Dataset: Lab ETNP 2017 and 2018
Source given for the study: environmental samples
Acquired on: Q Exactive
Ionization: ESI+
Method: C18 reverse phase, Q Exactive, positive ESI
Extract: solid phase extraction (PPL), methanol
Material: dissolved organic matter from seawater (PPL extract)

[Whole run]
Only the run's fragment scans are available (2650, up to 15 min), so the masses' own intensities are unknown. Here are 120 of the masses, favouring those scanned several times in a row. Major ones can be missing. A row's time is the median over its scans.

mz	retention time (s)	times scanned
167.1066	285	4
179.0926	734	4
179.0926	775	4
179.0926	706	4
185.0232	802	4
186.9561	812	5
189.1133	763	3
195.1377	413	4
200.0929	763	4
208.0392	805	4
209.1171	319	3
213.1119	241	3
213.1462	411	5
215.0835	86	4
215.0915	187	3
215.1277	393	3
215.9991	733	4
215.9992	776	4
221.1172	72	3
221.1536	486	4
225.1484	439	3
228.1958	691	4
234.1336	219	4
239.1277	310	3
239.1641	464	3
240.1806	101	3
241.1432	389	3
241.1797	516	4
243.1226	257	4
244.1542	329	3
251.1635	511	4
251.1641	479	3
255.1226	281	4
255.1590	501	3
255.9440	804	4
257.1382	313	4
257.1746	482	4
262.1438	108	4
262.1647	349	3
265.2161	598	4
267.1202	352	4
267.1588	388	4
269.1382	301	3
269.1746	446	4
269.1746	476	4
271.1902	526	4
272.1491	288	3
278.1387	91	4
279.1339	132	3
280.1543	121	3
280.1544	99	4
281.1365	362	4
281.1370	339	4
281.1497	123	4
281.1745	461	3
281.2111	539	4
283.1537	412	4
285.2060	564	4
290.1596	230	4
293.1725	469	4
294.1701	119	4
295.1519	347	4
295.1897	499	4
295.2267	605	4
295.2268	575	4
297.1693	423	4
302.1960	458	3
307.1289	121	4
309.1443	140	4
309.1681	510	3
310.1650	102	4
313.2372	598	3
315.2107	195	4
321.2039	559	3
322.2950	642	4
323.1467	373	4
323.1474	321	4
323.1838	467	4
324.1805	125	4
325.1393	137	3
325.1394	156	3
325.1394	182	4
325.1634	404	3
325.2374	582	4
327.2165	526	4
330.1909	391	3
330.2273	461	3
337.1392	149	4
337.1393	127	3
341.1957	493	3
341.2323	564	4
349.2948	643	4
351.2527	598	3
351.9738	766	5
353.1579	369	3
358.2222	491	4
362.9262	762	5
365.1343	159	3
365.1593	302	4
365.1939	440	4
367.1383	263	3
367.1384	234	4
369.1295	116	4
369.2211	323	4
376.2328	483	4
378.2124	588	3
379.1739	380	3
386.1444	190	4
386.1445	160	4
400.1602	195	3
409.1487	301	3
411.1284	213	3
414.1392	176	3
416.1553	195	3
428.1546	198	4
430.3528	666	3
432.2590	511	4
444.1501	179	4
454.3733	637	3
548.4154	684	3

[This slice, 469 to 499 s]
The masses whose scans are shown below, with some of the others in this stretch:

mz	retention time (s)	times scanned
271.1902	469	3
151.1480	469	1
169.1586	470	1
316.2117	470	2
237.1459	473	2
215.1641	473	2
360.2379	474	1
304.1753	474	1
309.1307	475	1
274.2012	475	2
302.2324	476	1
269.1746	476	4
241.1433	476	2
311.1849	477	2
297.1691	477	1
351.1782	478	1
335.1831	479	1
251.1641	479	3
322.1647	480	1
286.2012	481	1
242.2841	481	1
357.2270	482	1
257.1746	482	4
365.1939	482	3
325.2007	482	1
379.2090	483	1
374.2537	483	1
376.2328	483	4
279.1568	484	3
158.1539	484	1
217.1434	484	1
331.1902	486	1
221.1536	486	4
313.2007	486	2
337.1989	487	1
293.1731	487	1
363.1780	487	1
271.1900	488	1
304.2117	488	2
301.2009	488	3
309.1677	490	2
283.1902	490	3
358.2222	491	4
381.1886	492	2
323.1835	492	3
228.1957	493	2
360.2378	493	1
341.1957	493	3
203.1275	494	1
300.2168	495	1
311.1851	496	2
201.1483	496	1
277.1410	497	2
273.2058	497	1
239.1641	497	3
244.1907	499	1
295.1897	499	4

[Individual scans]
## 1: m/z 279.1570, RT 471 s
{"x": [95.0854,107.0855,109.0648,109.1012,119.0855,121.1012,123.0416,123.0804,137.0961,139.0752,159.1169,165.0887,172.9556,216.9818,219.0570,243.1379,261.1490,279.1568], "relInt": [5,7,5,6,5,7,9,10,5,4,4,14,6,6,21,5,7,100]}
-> Best ion formula, uncertain: C14H24NaO4+. Another ion of the same compound would help confirm this. Confidence 0.77.
Peak formulas, by exact mass: m/z 279.1568 C14H24NaO4+ (precursor); m/z 165.0887 C8H14NaO2+; m/z 159.1169 C12H15+; m/z 139.0752 C8H11O2+; m/z 123.0416 C5H8NaO2+; m/z 119.0855 C9H11+; m/z 109.1012 C8H13+; m/z 109.0648 C7H9O+; m/z 107.0855 C8H11+; m/z 95.0854 C7H11+

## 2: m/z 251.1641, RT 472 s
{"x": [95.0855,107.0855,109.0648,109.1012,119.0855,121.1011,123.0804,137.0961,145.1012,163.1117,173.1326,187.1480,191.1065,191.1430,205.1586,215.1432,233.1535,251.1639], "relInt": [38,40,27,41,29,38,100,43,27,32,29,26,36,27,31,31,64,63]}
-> Ion formula C15H23O3+; adduct and structure open. Confidence 1.00.
Peak formulas, by exact mass: m/z 251.1639 C15H23O3+ (precursor); m/z 233.1535 C15H21O2+ loss of H2O; m/z 215.1432 C15H19O+ loss of 2 H2O; m/z 205.1586 C14H21O+ loss of CH2O2; m/z 191.1430 C13H19O+ loss of C2H4O2; m/z 191.1065 C12H15O2+ loss of C3H8O; m/z 187.1480 C14H19+ loss of CH2O2 + H2O; m/z 173.1326 C13H17+ loss of C2H6O3; m/z 163.1117 C11H15O+ loss of C4H8O2; m/z 145.1012 C11H13+; m/z 119.0855 C9H11+; m/z 109.1012 C8H13+; m/z 109.0648 C7H9O+; m/z 107.0855 C8H11+; m/z 95.0855 C7H11+

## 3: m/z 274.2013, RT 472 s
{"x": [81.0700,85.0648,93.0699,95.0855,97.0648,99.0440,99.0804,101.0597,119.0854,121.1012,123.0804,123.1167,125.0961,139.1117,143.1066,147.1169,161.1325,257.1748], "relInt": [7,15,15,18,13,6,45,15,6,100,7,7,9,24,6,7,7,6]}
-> Ion formula C14H28NO4+; adduct and structure open. Confidence 0.98.
Peak formulas, by exact mass: m/z 257.1748 C14H25O4+ loss of NH3; m/z 161.1325 C12H17+; m/z 147.1169 C11H15+; m/z 143.1066 C8H15O2+; m/z 139.1117 C9H15O+; m/z 125.0961 C8H13O+; m/z 119.0854 C9H11+; m/z 101.0597 C5H9O2+; m/z 99.0804 C6H11O+; m/z 99.0440 C5H7O2+; m/z 97.0648 C6H9O+; m/z 95.0855 C7H11+; m/z 93.0699 C7H9+; m/z 85.0648 C5H9O+; m/z 81.0700 C6H9+

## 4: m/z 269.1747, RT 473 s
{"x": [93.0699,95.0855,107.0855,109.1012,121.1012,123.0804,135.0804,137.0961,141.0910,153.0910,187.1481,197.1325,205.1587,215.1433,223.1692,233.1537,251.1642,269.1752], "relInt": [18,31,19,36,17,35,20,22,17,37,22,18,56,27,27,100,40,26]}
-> Ion formula C15H25O4+; adduct and structure open. Confidence 0.99.
Peak formulas, by exact mass: m/z 269.1752 C15H25O4+ (precursor); m/z 251.1642 C15H23O3+ loss of H2O; m/z 233.1537 C15H21O2+ loss of 2 H2O; m/z 223.1692 C14H23O2+ loss of CH2O2; m/z 215.1433 C15H19O+ loss of 3 H2O; m/z 205.1587 C14H21O+ loss of CH2O2 + H2O; m/z 197.1325 C15H17+; m/z 187.1481 C14H19+; m/z 153.0910 C9H13O2+; m/z 141.0910 C8H13O2+; m/z 135.0804 C9H11O+; m/z 109.1012 C8H13+; m/z 107.0855 C8H11+; m/z 95.0855 C7H11+; m/z 93.0699 C7H9+

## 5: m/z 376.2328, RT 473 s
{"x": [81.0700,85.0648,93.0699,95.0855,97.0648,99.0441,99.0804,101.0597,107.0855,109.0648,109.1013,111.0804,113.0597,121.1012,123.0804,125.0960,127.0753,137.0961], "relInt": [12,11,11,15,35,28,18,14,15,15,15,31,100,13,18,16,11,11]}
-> C18H34NO7+; most likely C18H30O7 as [M+NH4]+. No structure assigned. Confidence 0.91.
Peak formulas, by exact mass: m/z 127.0753 C7H11O2+; m/z 125.0960 C8H13O+; m/z 113.0597 C6H9O2+; m/z 111.0804 C7H11O+; m/z 109.1013 C8H13+; m/z 109.0648 C7H9O+; m/z 107.0855 C8H11+; m/z 101.0597 C5H9O2+; m/z 99.0804 C6H11O+; m/z 99.0441 C5H7O2+; m/z 97.0648 C6H9O+; m/z 95.0855 C7H11+; m/z 93.0699 C7H9+; m/z 85.0648 C5H9O+; m/z 81.0700 C6H9+

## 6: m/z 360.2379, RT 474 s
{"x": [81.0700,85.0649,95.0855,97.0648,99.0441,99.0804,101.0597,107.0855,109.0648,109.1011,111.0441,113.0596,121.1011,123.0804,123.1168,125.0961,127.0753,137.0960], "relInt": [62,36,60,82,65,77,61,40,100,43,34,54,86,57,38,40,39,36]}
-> Ion formula C18H34NO6+; adduct and structure open. Confidence 0.94.
Peak formulas, by exact mass: m/z 127.0753 C7H11O2+; m/z 125.0961 C8H13O+; m/z 113.0596 C6H9O2+; m/z 111.0441 C6H7O2+; m/z 109.1011 C8H13+; m/z 109.0648 C7H9O+; m/z 107.0855 C8H11+; m/z 101.0597 C5H9O2+; m/z 99.0804 C6H11O+; m/z 99.0441 C5H7O2+; m/z 97.0648 C6H9O+; m/z 95.0855 C7H11+; m/z 85.0649 C5H9O+; m/z 81.0700 C6H9+

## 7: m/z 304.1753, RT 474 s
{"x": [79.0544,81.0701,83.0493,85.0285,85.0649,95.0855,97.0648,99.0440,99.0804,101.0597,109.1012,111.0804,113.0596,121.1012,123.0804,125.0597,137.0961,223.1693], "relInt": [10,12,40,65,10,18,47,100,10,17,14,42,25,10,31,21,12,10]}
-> Ion formula C14H26NO6+; adduct and structure open. Confidence 0.99.
Peak formulas, by exact mass: m/z 125.0597 C7H9O2+; m/z 113.0596 C6H9O2+; m/z 111.0804 C7H11O+; m/z 109.1012 C8H13+; m/z 101.0597 C5H9O2+; m/z 99.0804 C6H11O+; m/z 99.0440 C5H7O2+; m/z 97.0648 C6H9O+; m/z 95.0855 C7H11+; m/z 85.0649 C5H9O+; m/z 85.0285 C4H5O2+; m/z 83.0493 C5H7O+; m/z 81.0701 C6H9+; m/z 79.0544 C6H7+

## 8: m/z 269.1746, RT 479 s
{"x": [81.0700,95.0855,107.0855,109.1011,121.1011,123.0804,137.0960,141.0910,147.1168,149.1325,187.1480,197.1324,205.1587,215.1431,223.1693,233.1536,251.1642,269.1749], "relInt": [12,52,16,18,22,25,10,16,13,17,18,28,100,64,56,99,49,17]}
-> Ion formula C15H25O4+; adduct and structure open. Confidence 0.99.
Peak formulas, by exact mass: m/z 269.1749 C15H25O4+ (precursor); m/z 251.1642 C15H23O3+ loss of H2O; m/z 233.1536 C15H21O2+ loss of 2 H2O; m/z 223.1693 C14H23O2+ loss of CH2O2; m/z 215.1431 C15H19O+ loss of 3 H2O; m/z 205.1587 C14H21O+ loss of CH2O2 + H2O; m/z 197.1324 C15H17+; m/z 187.1480 C14H19+; m/z 149.1325 C11H17+; m/z 147.1168 C11H15+; m/z 141.0910 C8H13O2+; m/z 109.1011 C8H13+; m/z 107.0855 C8H11+; m/z 95.0855 C7H11+; m/z 81.0700 C6H9+

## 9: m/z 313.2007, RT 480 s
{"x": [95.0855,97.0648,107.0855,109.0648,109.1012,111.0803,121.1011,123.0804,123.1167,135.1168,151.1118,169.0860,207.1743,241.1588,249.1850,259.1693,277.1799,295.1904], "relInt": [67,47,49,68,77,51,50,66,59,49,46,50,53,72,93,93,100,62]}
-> Ion formula C17H29O5+; adduct and structure open. Confidence 0.99.
Peak formulas, by exact mass: m/z 295.1904 C17H27O4+ loss of H2O; m/z 277.1799 C17H25O3+ loss of 2 H2O; m/z 259.1693 C17H23O2+ loss of 3 H2O; m/z 249.1850 C16H25O2+ loss of CH2O2 + H2O; m/z 241.1588 C17H21O+; m/z 207.1743 C14H23O+; m/z 169.0860 C9H13O3+; m/z 151.1118 C10H15O+; m/z 135.1168 C10H15+; m/z 111.0803 C7H11O+; m/z 109.1012 C8H13+; m/z 109.0648 C7H9O+; m/z 107.0855 C8H11+; m/z 97.0648 C6H9O+; m/z 95.0855 C7H11+

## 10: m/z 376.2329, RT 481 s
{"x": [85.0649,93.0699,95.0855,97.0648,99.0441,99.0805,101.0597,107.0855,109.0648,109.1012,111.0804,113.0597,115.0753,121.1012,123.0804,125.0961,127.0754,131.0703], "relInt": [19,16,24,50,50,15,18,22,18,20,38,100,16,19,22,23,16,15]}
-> C18H34NO7+; most likely C18H30O7 as [M+NH4]+. No structure assigned. Confidence 0.92.
Peak formulas, by exact mass: m/z 131.0703 C6H11O3+; m/z 127.0754 C7H11O2+; m/z 125.0961 C8H13O+; m/z 115.0753 C6H11O2+; m/z 113.0597 C6H9O2+; m/z 111.0804 C7H11O+; m/z 109.1012 C8H13+; m/z 109.0648 C7H9O+; m/z 107.0855 C8H11+; m/z 101.0597 C5H9O2+; m/z 99.0805 C6H11O+; m/z 99.0441 C5H7O2+; m/z 97.0648 C6H9O+; m/z 95.0855 C7H11+; m/z 93.0699 C7H9+; m/z 85.0649 C5H9O+

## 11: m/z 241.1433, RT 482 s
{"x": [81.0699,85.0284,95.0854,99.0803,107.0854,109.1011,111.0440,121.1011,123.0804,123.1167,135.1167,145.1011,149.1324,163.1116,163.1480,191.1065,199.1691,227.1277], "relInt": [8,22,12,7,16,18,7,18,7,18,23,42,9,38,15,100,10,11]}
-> C13H21O4+; most likely C13H20O4 as [M+H]+. No structure assigned. Confidence 0.87.
Peak formulas, by exact mass: m/z 227.1277 C12H19O4+ loss of CH2; m/z 191.1065 C12H15O2+; m/z 163.1480 C12H19+ loss of CH2O4; m/z 163.1116 C11H15O+ loss of C2H6O3; m/z 149.1324 C11H17+ loss of C2H4O4; m/z 145.1011 C11H13+; m/z 135.1167 C10H15+; m/z 111.0440 C6H7O2+; m/z 109.1011 C8H13+; m/z 107.0854 C8H11+; m/z 99.0803 C6H11O+; m/z 95.0854 C7H11+; m/z 85.0284 C4H5O2+; m/z 81.0699 C6H9+

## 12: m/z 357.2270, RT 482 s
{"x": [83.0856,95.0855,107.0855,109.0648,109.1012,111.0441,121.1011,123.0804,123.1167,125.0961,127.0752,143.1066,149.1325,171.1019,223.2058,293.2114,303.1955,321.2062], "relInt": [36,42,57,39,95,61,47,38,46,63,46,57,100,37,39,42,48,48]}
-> Ion formula C19H33O6+; adduct and structure open. Confidence 0.97.
Peak formulas, by exact mass: m/z 321.2062 C19H29O4+ loss of 2 H2O; m/z 303.1955 C19H27O3+ loss of 3 H2O; m/z 293.2114 C18H29O3+ loss of CH2O2 + H2O; m/z 223.2058 C15H27O+; m/z 171.1019 C9H15O3+; m/z 149.1325 C11H17+; m/z 143.1066 C8H15O2+; m/z 127.0752 C7H11O2+; m/z 125.0961 C8H13O+; m/z 111.0441 C6H7O2+; m/z 109.1012 C8H13+; m/z 109.0648 C7H9O+; m/z 107.0855 C8H11+; m/z 95.0855 C7H11+; m/z 83.0856 C6H11+

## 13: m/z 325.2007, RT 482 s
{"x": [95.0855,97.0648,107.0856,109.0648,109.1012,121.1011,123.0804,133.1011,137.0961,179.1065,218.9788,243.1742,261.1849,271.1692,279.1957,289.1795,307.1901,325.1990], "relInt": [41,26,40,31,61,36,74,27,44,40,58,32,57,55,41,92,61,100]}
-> Ion formula C18H29O5+; adduct and structure open. Confidence 1.00.
Peak formulas, by exact mass: m/z 325.1990 C18H29O5+ (precursor); m/z 307.1901 C18H27O4+ loss of H2O; m/z 289.1795 C18H25O3+ loss of 2 H2O; m/z 279.1957 C17H27O3+ loss of CH2O2; m/z 271.1692 C18H23O2+ loss of 3 H2O; m/z 261.1849 C17H25O2+ loss of CH2O2 + H2O; m/z 243.1742 C17H23O+; m/z 179.1065 C11H15O2+; m/z 109.1012 C8H13+; m/z 109.0648 C7H9O+; m/z 107.0856 C8H11+; m/z 97.0648 C6H9O+; m/z 95.0855 C7H11+

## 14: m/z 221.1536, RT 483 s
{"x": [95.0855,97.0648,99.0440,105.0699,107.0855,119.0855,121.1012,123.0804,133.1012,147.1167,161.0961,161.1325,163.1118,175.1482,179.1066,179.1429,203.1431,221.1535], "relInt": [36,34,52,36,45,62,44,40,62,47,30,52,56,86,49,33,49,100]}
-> Ion formula C14H21O2+; adduct and structure open. Confidence 1.00.
Peak formulas, by exact mass: m/z 221.1535 C14H21O2+ (precursor); m/z 203.1431 C14H19O+ loss of H2O; m/z 179.1429 C12H19O+ loss of C2H2O; m/z 179.1066 C11H15O2+ loss of C3H6; m/z 175.1482 C13H19+ loss of CH2O2; m/z 163.1118 C11H15O+ loss of C3H6O; m/z 161.1325 C12H17+ loss of C2H4O2; m/z 161.0961 C11H13O+ loss of C3H8O; m/z 147.1167 C11H15+ loss of C3H6O2; m/z 119.0855 C9H11+; m/z 107.0855 C8H11+; m/z 105.0699 C8H9+; m/z 99.0440 C5H7O2+; m/z 97.0648 C6H9O+; m/z 95.0855 C7H11+

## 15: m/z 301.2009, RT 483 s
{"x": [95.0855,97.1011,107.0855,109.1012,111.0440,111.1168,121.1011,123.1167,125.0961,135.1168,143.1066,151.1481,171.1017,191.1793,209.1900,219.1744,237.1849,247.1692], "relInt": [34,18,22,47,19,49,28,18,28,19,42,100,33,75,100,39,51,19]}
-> C16H29O5+; most likely C16H28O5 as [M+H]+. No structure assigned. Confidence 0.88.
Peak formulas, by exact mass: m/z 247.1692 C16H23O2+ loss of 3 H2O; m/z 237.1849 C15H25O2+ loss of CH2O2 + H2O; m/z 219.1744 C15H23O+; m/z 209.1900 C14H25O+ loss of C2H4O4; m/z 191.1793 C14H23+; m/z 171.1017 C9H15O3+; m/z 151.1481 C11H19+; m/z 143.1066 C8H15O2+; m/z 135.1168 C10H15+; m/z 125.0961 C8H13O+; m/z 111.1168 C8H15+; m/z 111.0440 C6H7O2+; m/z 109.1012 C8H13+; m/z 107.0855 C8H11+; m/z 97.1011 C7H13+; m/z 95.0855 C7H11+

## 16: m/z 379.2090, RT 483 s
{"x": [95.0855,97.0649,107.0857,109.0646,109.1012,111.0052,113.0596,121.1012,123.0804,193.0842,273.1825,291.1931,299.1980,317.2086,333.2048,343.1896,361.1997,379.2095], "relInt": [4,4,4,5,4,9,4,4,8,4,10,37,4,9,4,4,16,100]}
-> C19H32NaO6+; most likely C19H32O6 as [M+Na]+. No structure assigned. Confidence 0.94.
Peak formulas, by exact mass: m/z 379.2095 C19H32NaO6+ (precursor); m/z 317.2086 C18H30NaO3+ loss of CH2O3; m/z 299.1980 C18H28NaO2+ loss of CH4O4; m/z 291.1931 C16H28NaO3+ loss of C3H4O3; m/z 273.1825 C16H26NaO2+; m/z 193.0842 C9H14NaO3+; m/z 113.0596 C6H9O2+; m/z 111.0052 C3H4NaO3+; m/z 109.1012 C8H13+; m/z 109.0646 C7H9O+; m/z 107.0857 C8H11+; m/z 97.0649 C6H9O+; m/z 95.0855 C7H11+

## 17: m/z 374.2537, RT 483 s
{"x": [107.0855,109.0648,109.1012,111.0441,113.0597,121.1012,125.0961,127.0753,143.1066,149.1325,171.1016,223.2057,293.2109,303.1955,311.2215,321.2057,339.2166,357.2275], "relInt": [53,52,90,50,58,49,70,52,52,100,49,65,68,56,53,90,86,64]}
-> Appears at about the same time as scan 16, and together they fit one molecule, C19H32O6, as [M+Na]+ there and [M+NH4]+ here. That would make the ion C19H36NO6+.
Peak formulas, by exact mass: m/z 357.2275 C19H33O6+ loss of NH3; m/z 339.2166 C19H31O5+ loss of H2O + NH3; m/z 321.2057 C19H29O4+ loss of 2 H2O + NH3; m/z 311.2215 C18H31O4+ loss of CH5NO2; m/z 303.1955 C19H27O3+; m/z 293.2109 C18H29O3+; m/z 223.2057 C15H27O+; m/z 171.1016 C9H15O3+; m/z 149.1325 C11H17+; m/z 143.1066 C8H15O2+; m/z 127.0753 C7H11O2+; m/z 125.0961 C8H13O+; m/z 113.0597 C6H9O2+; m/z 111.0441 C6H7O2+; m/z 109.1012 C8H13+; m/z 109.0648 C7H9O+; m/z 107.0855 C8H11+

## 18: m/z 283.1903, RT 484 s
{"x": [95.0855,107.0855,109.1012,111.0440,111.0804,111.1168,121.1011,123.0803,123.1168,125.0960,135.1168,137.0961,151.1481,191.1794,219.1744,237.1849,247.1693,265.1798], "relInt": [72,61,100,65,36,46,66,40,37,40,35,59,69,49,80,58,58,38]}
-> Appears at about the same time as scan 15, and the two masses fit one molecule, C16H28O5, as [M+H]+ there and [M+H-H2O]+ here. So this ion is probably C16H27O4+.
Peak formulas, by exact mass: m/z 265.1798 C16H25O3+ loss of H2O; m/z 247.1693 C16H23O2+ loss of 2 H2O; m/z 237.1849 C15H25O2+ loss of CH2O2; m/z 219.1744 C15H23O+ loss of CH2O2 + H2O; m/z 191.1794 C14H23+ loss of C2H4O4; m/z 151.1481 C11H19+; m/z 135.1168 C10H15+; m/z 125.0960 C8H13O+; m/z 111.1168 C8H15+; m/z 111.0804 C7H11O+; m/z 111.0440 C6H7O2+; m/z 109.1012 C8H13+; m/z 107.0855 C8H11+; m/z 95.0855 C7H11+

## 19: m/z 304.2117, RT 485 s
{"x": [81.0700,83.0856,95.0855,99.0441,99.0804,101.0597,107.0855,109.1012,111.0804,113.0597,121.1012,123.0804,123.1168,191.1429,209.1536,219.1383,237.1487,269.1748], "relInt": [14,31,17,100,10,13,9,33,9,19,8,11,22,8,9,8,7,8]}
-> Ion formula C15H30NO5+; adduct and structure open. Confidence 1.00.
Peak formulas, by exact mass: m/z 269.1748 C15H25O4+ loss of H2O + NH3; m/z 237.1487 C14H21O3+; m/z 219.1383 C14H19O2+; m/z 209.1536 C13H21O2+; m/z 191.1429 C13H19O+; m/z 113.0597 C6H9O2+; m/z 111.0804 C7H11O+; m/z 109.1012 C8H13+; m/z 107.0855 C8H11+; m/z 101.0597 C5H9O2+; m/z 99.0804 C6H11O+; m/z 99.0441 C5H7O2+; m/z 95.0855 C7H11+; m/z 83.0856 C6H11+; m/z 81.0700 C6H9+

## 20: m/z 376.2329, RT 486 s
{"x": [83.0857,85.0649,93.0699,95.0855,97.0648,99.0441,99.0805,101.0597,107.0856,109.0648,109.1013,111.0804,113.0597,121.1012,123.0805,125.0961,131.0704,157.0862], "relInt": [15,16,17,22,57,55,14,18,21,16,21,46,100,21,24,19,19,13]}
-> C18H34NO7+; most likely C18H30O7 as [M+NH4]+. No structure assigned. Confidence 0.92.
Peak formulas, by exact mass: m/z 157.0862 C8H13O3+; m/z 131.0704 C6H11O3+; m/z 125.0961 C8H13O+; m/z 113.0597 C6H9O2+; m/z 111.0804 C7H11O+; m/z 109.1013 C8H13+; m/z 109.0648 C7H9O+; m/z 107.0856 C8H11+; m/z 101.0597 C5H9O2+; m/z 99.0805 C6H11O+; m/z 99.0441 C5H7O2+; m/z 97.0648 C6H9O+; m/z 95.0855 C7H11+; m/z 93.0699 C7H9+; m/z 85.0649 C5H9O+; m/z 83.0857 C6H11+

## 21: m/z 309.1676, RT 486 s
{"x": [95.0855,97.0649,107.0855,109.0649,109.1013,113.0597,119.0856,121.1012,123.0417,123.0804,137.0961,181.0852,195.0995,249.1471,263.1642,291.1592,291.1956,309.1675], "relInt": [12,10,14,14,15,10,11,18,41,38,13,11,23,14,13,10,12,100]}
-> C15H26NaO5+; most likely C15H26O5 as [M+Na]+. No structure assigned. Another ion of the same compound would help confirm this. Confidence 0.91.
Peak formulas, by exact mass: m/z 309.1675 C15H26NaO5+ (precursor); m/z 195.0995 C9H16NaO3+; m/z 181.0852 C10H13O3+; m/z 123.0417 C5H8NaO2+; m/z 119.0856 C9H11+; m/z 113.0597 C6H9O2+; m/z 109.1013 C8H13+; m/z 109.0649 C7H9O+; m/z 107.0855 C8H11+; m/z 97.0649 C6H9O+; m/z 95.0855 C7H11+

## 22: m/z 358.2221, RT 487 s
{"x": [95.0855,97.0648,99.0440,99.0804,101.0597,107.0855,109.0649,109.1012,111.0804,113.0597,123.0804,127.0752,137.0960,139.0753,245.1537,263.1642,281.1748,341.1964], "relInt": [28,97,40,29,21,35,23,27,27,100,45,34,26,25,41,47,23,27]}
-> C18H32NO6+; most likely C18H28O6 as [M+NH4]+. No structure assigned. Confidence 0.87.
Peak formulas, by exact mass: m/z 341.1964 C18H29O6+ loss of NH3; m/z 281.1748 C16H25O4+ loss of C2H7NO2; m/z 263.1642 C16H23O3+; m/z 245.1537 C16H21O2+; m/z 139.0753 C8H11O2+; m/z 127.0752 C7H11O2+; m/z 113.0597 C6H9O2+; m/z 111.0804 C7H11O+; m/z 109.1012 C8H13+; m/z 109.0649 C7H9O+; m/z 107.0855 C8H11+; m/z 101.0597 C5H9O2+; m/z 99.0804 C6H11O+; m/z 99.0440 C5H7O2+; m/z 97.0648 C6H9O+; m/z 95.0855 C7H11+

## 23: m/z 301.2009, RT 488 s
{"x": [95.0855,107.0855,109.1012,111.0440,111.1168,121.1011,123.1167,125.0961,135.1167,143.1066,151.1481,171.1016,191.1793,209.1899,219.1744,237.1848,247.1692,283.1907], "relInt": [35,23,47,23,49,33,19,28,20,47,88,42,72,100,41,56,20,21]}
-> C16H29O5+; most likely C16H28O5 as [M+H]+. No structure assigned. Confidence 0.88.
Peak formulas, by exact mass: m/z 283.1907 C16H27O4+ loss of H2O; m/z 247.1692 C16H23O2+ loss of 3 H2O; m/z 237.1848 C15H25O2+ loss of CH2O2 + H2O; m/z 219.1744 C15H23O+; m/z 209.1899 C14H25O+ loss of C2H4O4; m/z 191.1793 C14H23+; m/z 171.1016 C9H15O3+; m/z 151.1481 C11H19+; m/z 143.1066 C8H15O2+; m/z 135.1167 C10H15+; m/z 125.0961 C8H13O+; m/z 111.1168 C8H15+; m/z 111.0440 C6H7O2+; m/z 109.1012 C8H13+; m/z 107.0855 C8H11+; m/z 95.0855 C7H11+

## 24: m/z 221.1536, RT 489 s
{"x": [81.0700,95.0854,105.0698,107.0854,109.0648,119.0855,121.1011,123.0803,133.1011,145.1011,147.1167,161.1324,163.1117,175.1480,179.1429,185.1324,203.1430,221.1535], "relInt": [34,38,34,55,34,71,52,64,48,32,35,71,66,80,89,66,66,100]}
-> Ion formula C14H21O2+; adduct and structure open. Confidence 1.00.
Peak formulas, by exact mass: m/z 221.1535 C14H21O2+ (precursor); m/z 203.1430 C14H19O+ loss of H2O; m/z 185.1324 C14H17+ loss of 2 H2O; m/z 179.1429 C12H19O+ loss of C2H2O; m/z 175.1480 C13H19+ loss of CH2O2; m/z 163.1117 C11H15O+ loss of C3H6O; m/z 161.1324 C12H17+ loss of C2H4O2; m/z 147.1167 C11H15+ loss of C3H6O2; m/z 145.1011 C11H13+ loss of C3H8O2; m/z 119.0855 C9H11+; m/z 109.0648 C7H9O+; m/z 107.0854 C8H11+; m/z 105.0698 C8H9+; m/z 95.0854 C7H11+; m/z 81.0700 C6H9+

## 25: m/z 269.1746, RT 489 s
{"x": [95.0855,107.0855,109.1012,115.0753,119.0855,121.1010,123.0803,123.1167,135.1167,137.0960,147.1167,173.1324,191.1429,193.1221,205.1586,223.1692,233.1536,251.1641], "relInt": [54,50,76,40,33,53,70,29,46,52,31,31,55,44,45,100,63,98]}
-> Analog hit: Dihydroartemisinin | CC1CCC2C(C)C(O)OC3OC4(C)CCC1C32OO4 | [M+H-H2O]+ | delta +2.0157 | +H2. That gives C15H25O4+. The link is tentative.
Peak formulas, by exact mass: m/z 251.1641 C15H23O3+ loss of H2O; m/z 233.1536 C15H21O2+ loss of 2 H2O; m/z 223.1692 C14H23O2+ loss of CH2O2; m/z 205.1586 C14H21O+ loss of CH2O2 + H2O; m/z 193.1221 C12H17O2+ loss of C3H8O2; m/z 191.1429 C13H19O+ loss of C2H6O3; m/z 173.1324 C13H17+; m/z 147.1167 C11H15+; m/z 135.1167 C10H15+; m/z 119.0855 C9H11+; m/z 109.1012 C8H13+; m/z 107.0855 C8H11+; m/z 95.0855 C7H11+

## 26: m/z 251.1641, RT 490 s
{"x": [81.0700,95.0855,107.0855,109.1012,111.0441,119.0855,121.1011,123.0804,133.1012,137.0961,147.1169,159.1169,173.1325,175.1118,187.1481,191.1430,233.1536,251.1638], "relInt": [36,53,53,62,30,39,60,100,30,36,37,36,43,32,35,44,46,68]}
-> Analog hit: Dihydroartemisinin | CC1CCC2C(C)C(O)OC3OC4(C)CCC1C32OO4 | [M+H-2H2O]+ | delta +2.0157 | +H2. Ion formula C15H23O3+. Reads as two more hydrogens (a reduced form). The formula is firmer than the structure.
Peak formulas, by exact mass: m/z 251.1638 C15H23O3+ (precursor); m/z 233.1536 C15H21O2+ loss of H2O; m/z 191.1430 C13H19O+ loss of C2H4O2; m/z 187.1481 C14H19+ loss of CH2O2 + H2O; m/z 175.1118 C12H15O+ loss of C3H8O2; m/z 173.1325 C13H17+ loss of C2H6O3; m/z 159.1169 C12H15+ loss of C3H8O3; m/z 147.1169 C11H15+; m/z 119.0855 C9H11+; m/z 109.1012 C8H13+; m/z 107.0855 C8H11+; m/z 95.0855 C7H11+; m/z 81.0700 C6H9+

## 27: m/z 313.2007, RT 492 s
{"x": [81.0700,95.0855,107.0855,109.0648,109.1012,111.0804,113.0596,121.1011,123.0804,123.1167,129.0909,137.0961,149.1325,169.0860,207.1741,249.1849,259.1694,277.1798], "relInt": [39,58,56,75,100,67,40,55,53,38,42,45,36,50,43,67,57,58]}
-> Ion formula C17H29O5+; adduct and structure open. Confidence 0.99.
Peak formulas, by exact mass: m/z 277.1798 C17H25O3+ loss of 2 H2O; m/z 259.1694 C17H23O2+ loss of 3 H2O; m/z 249.1849 C16H25O2+ loss of CH2O2 + H2O; m/z 207.1741 C14H23O+; m/z 169.0860 C9H13O3+; m/z 149.1325 C11H17+; m/z 129.0909 C7H13O2+; m/z 113.0596 C6H9O2+; m/z 111.0804 C7H11O+; m/z 109.1012 C8H13+; m/z 109.0648 C7H9O+; m/z 107.0855 C8H11+; m/z 95.0855 C7H11+; m/z 81.0700 C6H9+

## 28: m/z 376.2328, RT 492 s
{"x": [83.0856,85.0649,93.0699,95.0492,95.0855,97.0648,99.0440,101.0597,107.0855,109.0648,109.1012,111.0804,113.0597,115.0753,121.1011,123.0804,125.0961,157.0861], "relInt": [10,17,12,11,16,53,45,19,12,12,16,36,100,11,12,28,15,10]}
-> C18H34NO7+; most likely C18H30O7 as [M+NH4]+. No structure assigned. Confidence 0.88.
Peak formulas, by exact mass: m/z 157.0861 C8H13O3+; m/z 125.0961 C8H13O+; m/z 115.0753 C6H11O2+; m/z 113.0597 C6H9O2+; m/z 111.0804 C7H11O+; m/z 109.1012 C8H13+; m/z 109.0648 C7H9O+; m/z 107.0855 C8H11+; m/z 101.0597 C5H9O2+; m/z 99.0440 C5H7O2+; m/z 97.0648 C6H9O+; m/z 95.0855 C7H11+; m/z 95.0492 C6H7O+; m/z 93.0699 C7H9+; m/z 85.0649 C5H9O+; m/z 83.0856 C6H11+

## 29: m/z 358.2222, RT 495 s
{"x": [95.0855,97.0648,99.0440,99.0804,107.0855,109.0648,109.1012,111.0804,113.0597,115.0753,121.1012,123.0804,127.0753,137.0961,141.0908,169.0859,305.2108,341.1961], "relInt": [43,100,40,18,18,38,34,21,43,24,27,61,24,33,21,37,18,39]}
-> C18H32NO6+; most likely C18H28O6 as [M+NH4]+. No structure assigned. Confidence 0.77.
Peak formulas, by exact mass: m/z 341.1961 C18H29O6+ loss of NH3; m/z 169.0859 C9H13O3+; m/z 141.0908 C8H13O2+; m/z 127.0753 C7H11O2+; m/z 115.0753 C6H11O2+; m/z 113.0597 C6H9O2+; m/z 111.0804 C7H11O+; m/z 109.1012 C8H13+; m/z 109.0648 C7H9O+; m/z 107.0855 C8H11+; m/z 99.0804 C6H11O+; m/z 99.0440 C5H7O2+; m/z 97.0648 C6H9O+; m/z 95.0855 C7H11+

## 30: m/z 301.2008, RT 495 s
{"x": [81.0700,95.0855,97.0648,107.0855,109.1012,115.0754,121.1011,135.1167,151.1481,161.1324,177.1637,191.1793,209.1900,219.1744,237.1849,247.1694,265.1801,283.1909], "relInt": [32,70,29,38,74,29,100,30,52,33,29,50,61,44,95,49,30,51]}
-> C16H29O5+; most likely C16H28O5 as [M+H]+. No structure assigned. Confidence 0.92.
Peak formulas, by exact mass: m/z 283.1909 C16H27O4+ loss of H2O; m/z 265.1801 C16H25O3+ loss of 2 H2O; m/z 247.1694 C16H23O2+ loss of 3 H2O; m/z 237.1849 C15H25O2+ loss of CH2O2 + H2O; m/z 219.1744 C15H23O+; m/z 209.1900 C14H25O+ loss of C2H4O4; m/z 191.1793 C14H23+; m/z 177.1637 C13H21+; m/z 161.1324 C12H17+; m/z 151.1481 C11H19+; m/z 135.1167 C10H15+; m/z 115.0754 C6H11O2+; m/z 109.1012 C8H13+; m/z 107.0855 C8H11+; m/z 97.0648 C6H9O+; m/z 95.0855 C7H11+; m/z 81.0700 C6H9+

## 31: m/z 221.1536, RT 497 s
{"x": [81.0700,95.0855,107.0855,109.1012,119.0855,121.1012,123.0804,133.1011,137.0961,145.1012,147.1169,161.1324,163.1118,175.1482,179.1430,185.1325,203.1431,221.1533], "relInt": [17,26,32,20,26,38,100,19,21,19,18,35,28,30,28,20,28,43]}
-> Ion formula C14H21O2+; adduct and structure open. Confidence 1.00.
Peak formulas, by exact mass: m/z 221.1533 C14H21O2+ (precursor); m/z 203.1431 C14H19O+ loss of H2O; m/z 185.1325 C14H17+ loss of 2 H2O; m/z 179.1430 C12H19O+ loss of C2H2O; m/z 175.1482 C13H19+ loss of CH2O2; m/z 163.1118 C11H15O+ loss of C3H6O; m/z 161.1324 C12H17+ loss of C2H4O2; m/z 147.1169 C11H15+ loss of C3H6O2; m/z 145.1012 C11H13+ loss of C3H8O2; m/z 119.0855 C9H11+; m/z 109.1012 C8H13+; m/z 107.0855 C8H11+; m/z 95.0855 C7H11+; m/z 81.0700 C6H9+

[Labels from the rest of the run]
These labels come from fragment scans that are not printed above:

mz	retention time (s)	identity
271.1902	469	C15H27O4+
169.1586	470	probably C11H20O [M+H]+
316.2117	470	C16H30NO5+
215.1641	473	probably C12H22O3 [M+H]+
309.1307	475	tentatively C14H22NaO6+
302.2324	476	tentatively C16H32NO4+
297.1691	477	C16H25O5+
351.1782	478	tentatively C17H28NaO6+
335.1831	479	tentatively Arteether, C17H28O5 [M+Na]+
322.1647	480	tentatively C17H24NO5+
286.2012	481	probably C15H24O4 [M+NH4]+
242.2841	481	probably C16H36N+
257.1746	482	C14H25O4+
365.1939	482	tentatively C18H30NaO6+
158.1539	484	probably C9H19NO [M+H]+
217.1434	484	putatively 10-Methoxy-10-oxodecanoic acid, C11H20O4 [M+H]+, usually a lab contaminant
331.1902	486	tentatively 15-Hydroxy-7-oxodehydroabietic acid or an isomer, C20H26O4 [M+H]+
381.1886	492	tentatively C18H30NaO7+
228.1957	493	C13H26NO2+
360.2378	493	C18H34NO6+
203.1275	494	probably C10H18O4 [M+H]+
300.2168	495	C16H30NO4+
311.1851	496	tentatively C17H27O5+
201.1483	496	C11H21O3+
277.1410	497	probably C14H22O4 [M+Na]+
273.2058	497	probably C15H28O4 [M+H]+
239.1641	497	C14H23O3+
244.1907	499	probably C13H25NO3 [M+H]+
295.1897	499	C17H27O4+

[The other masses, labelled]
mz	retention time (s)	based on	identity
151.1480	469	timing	probably [M+H-H2O]+ of the molecule that gives 169.1586 (C11H20O)
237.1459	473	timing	probably [M+Na]+ of the molecule that gives 215.1641 (C12H22O3)
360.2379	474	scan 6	C18H34NO6+
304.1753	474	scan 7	C14H26NO6+
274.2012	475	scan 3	C14H28NO4+
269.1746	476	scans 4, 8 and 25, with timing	probably [M+H]+ of the molecule that gives 286.2012 (C15H24O4)
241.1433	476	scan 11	probably C13H20O4 [M+H]+
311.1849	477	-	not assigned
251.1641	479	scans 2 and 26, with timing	probably [M+H-H2O]+ of the molecule that gives 286.2012 (C15H24O4)
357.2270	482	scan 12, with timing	probably [M+H]+ of the molecule that gives 374.2537 (C19H32O6)
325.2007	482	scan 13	C18H29O5+
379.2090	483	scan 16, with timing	probably [M+Na]+ of the molecule that gives 374.2537 (C19H32O6)
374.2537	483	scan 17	probably C19H32O6 [M+NH4]+
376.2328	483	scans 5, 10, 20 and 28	probably C18H30O7 [M+NH4]+
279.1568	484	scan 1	tentatively C14H24NaO4+
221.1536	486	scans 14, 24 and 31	C14H21O2+
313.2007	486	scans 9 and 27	C17H29O5+
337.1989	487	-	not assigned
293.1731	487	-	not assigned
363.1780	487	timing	probably [M+Na]+ of the molecule that gives 358.2222 (C18H28O6)
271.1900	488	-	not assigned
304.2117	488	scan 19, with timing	probably [M+NH4]+ of the molecule that gives 309.1677 (C15H26O5)
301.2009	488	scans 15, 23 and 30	probably C16H28O5 [M+H]+
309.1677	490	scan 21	probably C15H26O5 [M+Na]+
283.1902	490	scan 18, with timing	probably [M+H-H2O]+ of the molecule that gives 301.2009 (C16H28O5)
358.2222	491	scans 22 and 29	probably C18H28O6 [M+NH4]+
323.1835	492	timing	probably [M+Na]+ of the molecule that gives 301.2009 (C16H28O5)
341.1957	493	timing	probably [M+H]+ of the molecule that gives 358.2222 (C18H28O6)

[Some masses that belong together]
- At 470 s, 2 masses probably come from one molecule, C11H20O: 169.1586 [M+H]+ and 151.1480 [M+H-H2O]+.
- At 473 s, 2 masses probably come from one molecule, C12H22O3: 215.1641 [M+H]+ and 237.1459 [M+Na]+.
- At 481 s, 3 masses probably come from one molecule, C15H24O4: 286.2012 [M+NH4]+, 269.1746 [M+H]+ and 251.1641 [M+H-H2O]+.
- At 483 s, 3 masses probably come from one molecule, C19H32O6: 374.2537 [M+NH4]+, 357.2270 [M+H]+ and 379.2090 [M+Na]+.
- At 488 s, 3 masses probably come from one molecule, C16H28O5: 301.2009 [M+H]+, 323.1835 [M+Na]+ and 283.1902 [M+H-H2O]+.
- At 490 s, 2 masses probably come from one molecule, C15H26O5: 309.1677 [M+Na]+ and 304.2117 [M+NH4]+.
- At 491 s, 3 masses probably come from one molecule, C18H28O6: 358.2222 [M+NH4]+, 341.1957 [M+H]+ and 363.1780 [M+Na]+.